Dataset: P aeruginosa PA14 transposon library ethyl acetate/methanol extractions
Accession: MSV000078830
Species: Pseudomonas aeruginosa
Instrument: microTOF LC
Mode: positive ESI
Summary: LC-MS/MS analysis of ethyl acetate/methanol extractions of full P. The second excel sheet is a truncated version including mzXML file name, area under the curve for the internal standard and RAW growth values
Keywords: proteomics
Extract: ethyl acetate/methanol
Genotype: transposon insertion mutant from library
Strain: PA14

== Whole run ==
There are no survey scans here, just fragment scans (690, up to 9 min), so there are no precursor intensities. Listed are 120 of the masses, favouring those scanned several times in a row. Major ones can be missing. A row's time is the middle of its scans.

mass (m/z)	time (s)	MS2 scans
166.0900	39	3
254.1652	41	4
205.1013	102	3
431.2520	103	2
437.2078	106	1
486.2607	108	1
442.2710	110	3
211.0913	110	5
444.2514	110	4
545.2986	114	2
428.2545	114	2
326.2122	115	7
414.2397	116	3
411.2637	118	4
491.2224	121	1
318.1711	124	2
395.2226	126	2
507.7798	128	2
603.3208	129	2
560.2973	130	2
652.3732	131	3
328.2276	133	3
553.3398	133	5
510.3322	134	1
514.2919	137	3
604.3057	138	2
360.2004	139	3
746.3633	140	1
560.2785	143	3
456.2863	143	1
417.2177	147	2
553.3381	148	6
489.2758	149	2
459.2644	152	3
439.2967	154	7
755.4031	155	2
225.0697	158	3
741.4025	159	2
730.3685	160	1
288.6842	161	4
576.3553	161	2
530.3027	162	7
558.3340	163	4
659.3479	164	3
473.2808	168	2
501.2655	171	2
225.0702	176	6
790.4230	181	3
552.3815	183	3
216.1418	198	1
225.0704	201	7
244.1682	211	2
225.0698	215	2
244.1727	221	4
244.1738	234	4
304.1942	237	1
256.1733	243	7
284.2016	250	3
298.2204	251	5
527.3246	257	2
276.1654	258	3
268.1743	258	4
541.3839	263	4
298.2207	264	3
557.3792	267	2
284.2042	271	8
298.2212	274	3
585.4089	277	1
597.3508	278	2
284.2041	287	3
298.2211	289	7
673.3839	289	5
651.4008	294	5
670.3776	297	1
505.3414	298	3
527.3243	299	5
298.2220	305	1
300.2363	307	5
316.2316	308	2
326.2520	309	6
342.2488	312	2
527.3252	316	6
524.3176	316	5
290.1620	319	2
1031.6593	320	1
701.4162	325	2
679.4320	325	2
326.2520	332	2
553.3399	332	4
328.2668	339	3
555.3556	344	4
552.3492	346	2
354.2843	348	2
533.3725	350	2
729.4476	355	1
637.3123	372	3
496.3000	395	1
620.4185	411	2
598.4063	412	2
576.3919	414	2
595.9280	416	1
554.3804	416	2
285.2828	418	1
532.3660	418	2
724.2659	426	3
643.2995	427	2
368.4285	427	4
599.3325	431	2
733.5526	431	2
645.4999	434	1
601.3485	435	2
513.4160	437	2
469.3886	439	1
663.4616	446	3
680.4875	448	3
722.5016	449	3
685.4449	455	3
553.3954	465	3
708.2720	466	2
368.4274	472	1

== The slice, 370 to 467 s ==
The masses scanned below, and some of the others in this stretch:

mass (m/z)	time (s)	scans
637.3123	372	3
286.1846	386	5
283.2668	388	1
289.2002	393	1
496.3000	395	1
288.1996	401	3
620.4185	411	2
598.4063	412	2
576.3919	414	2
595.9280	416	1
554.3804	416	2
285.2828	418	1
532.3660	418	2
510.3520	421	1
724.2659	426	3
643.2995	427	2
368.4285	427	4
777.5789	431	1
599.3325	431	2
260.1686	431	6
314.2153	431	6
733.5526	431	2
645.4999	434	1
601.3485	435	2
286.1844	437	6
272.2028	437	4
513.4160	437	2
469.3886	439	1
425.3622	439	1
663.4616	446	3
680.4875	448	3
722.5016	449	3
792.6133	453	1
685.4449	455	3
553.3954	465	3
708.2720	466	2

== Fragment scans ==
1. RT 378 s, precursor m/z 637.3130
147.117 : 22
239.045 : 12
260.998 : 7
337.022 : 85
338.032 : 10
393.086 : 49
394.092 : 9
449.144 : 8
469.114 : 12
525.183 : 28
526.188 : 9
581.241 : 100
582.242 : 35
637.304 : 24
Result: Tentative composition C33H51O8P2+.
Chance of each structure for C33H50O8P2 [M+H]+:
CC(C)(C)c1ccc(OP2(=O)OCC3(CO2)COP(=O)(Oc2ccc(C(C)(C)C)cc2C(C)(C)C)OC3)c(C(C)(C)C)c1 (47%)
none of these (53%)
Peak assignments:
637.304: C33H51O8P2+ (precursor)
581.241: C29H43O8P2+ (loss of C4H8)
525.183: C25H35O8P2+ (loss of C8H16)
469.114: C21H27O8P2+ (loss of C12H24)
449.144: C19H31O8P2+ (loss of C14H20)
393.086: C15H23O8P2+
147.117: C11H15+

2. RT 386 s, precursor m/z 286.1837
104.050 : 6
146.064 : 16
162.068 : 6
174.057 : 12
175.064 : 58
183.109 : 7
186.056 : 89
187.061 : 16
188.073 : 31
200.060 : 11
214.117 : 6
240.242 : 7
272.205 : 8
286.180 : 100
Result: Likely calcium adduct ion: CaC14H30O3+.

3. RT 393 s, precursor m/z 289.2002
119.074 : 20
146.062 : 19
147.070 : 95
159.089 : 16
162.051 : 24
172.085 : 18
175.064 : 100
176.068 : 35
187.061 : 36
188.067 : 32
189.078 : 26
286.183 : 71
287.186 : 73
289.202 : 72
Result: Tentative composition C18H26NO2+. What was isolated is the M+1 isotope of that ion.

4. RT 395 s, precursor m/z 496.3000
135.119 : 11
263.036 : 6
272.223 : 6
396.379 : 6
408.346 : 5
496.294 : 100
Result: Tentative composition C28H44NNaO3P+. Another ion of the same compound would help confirm this.

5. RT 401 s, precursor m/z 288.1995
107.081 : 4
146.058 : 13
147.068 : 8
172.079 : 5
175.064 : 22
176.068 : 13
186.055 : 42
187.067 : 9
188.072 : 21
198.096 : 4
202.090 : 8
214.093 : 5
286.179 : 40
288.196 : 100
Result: Ion formula C18H26NO2+; adduct and structure open.

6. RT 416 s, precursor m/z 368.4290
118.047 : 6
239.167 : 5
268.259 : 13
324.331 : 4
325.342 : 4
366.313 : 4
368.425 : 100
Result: Tentative composition C25H54N+. This scan alone may not settle the call.

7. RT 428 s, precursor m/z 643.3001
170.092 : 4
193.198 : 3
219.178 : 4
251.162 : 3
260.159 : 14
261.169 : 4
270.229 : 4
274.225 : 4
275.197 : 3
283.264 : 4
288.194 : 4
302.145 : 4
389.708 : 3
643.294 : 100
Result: Tentative composition C33H50NaO7P2+. Another ion of the same compound would help confirm this.

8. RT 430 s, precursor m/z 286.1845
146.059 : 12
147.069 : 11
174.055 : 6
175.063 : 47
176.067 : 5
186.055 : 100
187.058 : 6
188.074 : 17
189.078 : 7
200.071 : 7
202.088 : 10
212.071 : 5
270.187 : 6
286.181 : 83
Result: Likely calcium adduct ion: CaC15H29NNa+.

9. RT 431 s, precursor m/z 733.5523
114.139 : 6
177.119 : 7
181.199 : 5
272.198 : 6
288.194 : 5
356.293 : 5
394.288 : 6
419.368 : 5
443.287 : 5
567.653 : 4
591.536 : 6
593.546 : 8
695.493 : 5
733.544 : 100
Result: Tentative composition C39H78N2O8P+. Another ion of the same compound would help confirm this.
Peak assignments:
733.544: C39H78N2O8P+ (precursor)
443.287: C19H44N2O7P+
356.293: C24H38NO+
288.194: C18H26NO2+

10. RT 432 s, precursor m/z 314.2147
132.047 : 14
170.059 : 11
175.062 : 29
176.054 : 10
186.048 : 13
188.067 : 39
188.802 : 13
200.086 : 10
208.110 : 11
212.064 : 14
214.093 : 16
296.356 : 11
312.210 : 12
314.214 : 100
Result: Ion formula C20H28NO2+; adduct and structure open. This scan alone may not settle the call. Some main peaks are unassigned, so the spectrum may be mixed.

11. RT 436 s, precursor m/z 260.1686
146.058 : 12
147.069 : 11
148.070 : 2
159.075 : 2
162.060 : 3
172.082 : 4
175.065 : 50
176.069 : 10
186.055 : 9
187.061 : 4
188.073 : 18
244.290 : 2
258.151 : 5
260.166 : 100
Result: Ion C16H22NO2+, likely [M+H]+ of C16H21NO2; structure open.

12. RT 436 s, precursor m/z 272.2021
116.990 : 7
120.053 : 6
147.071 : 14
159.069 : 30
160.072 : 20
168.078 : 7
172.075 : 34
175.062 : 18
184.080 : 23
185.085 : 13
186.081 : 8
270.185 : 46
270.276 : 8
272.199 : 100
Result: Tentative composition C18H26NO+. This scan alone may not settle the call.

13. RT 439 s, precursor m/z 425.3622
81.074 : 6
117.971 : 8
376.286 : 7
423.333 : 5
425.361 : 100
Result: Tentative composition C26H49O4+.

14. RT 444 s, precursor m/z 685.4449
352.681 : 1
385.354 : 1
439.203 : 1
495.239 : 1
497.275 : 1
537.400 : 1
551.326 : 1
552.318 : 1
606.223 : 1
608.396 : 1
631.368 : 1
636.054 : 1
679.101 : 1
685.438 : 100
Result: Tentative composition C42H63NaO4P+. Another ion of the same compound would help confirm this.

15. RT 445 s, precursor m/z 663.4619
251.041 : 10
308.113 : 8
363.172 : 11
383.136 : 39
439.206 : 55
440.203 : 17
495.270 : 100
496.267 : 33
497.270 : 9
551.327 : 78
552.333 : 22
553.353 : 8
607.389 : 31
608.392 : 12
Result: Tentative composition C42H64O4P+. This scan alone may not settle the call.
Chance of each structure for C42H63O4P [M+H]+:
Tris(2,4-di-tert-butylphenyl)phosphate, CC(C)(C)c1ccc(OP(=O)(Oc2ccc(C(C)(C)C)cc2C(C)(C)C)Oc2ccc(C(C)(C)C)cc2C(C)(C)C)c(C(C)(C)C)c1 (18%)
none of these (82%)
Peak assignments:
607.389: C38H56O4P+ (loss of C4H8)
551.327: C34H48O4P+ (loss of C8H16)
495.270: C30H40O4P+ (loss of C12H24)
439.206: C26H32O4P+

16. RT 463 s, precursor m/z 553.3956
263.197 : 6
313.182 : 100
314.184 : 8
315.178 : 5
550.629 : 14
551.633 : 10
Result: Tentative composition C30H58NaO5S+.
Chance of each structure for C30H58O5S [M+Na]+:
Didodecyl 3,3'-sulphinylbispropionate, CCCCCCCCCCCCOC(=O)CC[S+]([O-])CCC(=O)OCCCCCCCCCCCC (37%)
none of these (63%)
Peak assignments:
263.197: C15H28NaO2+

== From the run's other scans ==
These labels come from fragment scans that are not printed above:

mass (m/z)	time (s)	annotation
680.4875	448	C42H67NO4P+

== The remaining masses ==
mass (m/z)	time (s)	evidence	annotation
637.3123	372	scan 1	tentatively C33H51O8P2+
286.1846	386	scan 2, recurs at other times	probably a calcium adduct ion (perhaps background, or a peak's tail)
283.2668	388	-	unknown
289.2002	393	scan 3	perhaps an isotope peak of C18H26NO2+
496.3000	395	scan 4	tentatively C28H44NNaO3P+
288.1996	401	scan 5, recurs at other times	probably C18H26NO2+ (perhaps background, or a peak's tail)
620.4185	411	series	likely a PEG-type polymer or detergent, one of a series 44.026 Da apart in neutral mass
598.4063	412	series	likely a PEG-type polymer or detergent, one of a series 44.026 Da apart in neutral mass
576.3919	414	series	likely a PEG-type polymer or detergent, one of a series 44.026 Da apart in neutral mass
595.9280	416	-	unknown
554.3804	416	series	likely a PEG-type polymer or detergent, one of a series 44.026 Da apart in neutral mass
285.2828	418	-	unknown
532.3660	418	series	likely a PEG-type polymer or detergent, one of a series 44.026 Da apart in neutral mass
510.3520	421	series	likely a PEG-type polymer or detergent, one of a series 44.026 Da apart in neutral mass
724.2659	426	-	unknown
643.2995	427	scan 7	tentatively C33H50NaO7P2+
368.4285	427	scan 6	tentatively C25H54N+
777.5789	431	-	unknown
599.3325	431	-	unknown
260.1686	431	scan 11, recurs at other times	probably C16H21NO2 [M+H]+ (perhaps background, or a peak's tail)
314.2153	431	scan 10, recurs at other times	probably C20H28NO2+ (the spectrum may be mixed) (perhaps background, or a peak's tail)
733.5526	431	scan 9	tentatively C39H78N2O8P+
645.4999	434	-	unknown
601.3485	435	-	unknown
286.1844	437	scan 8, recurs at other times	probably a calcium adduct ion (perhaps background, or a peak's tail)
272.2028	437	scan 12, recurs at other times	tentatively C18H26NO+ (perhaps background, or a peak's tail)
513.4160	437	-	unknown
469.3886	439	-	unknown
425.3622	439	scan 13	tentatively C26H49O4+
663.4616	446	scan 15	tentatively C42H64O4P+
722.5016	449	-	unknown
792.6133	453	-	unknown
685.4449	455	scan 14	tentatively C42H63NaO4P+
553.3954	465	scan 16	tentatively C30H58NaO5S+
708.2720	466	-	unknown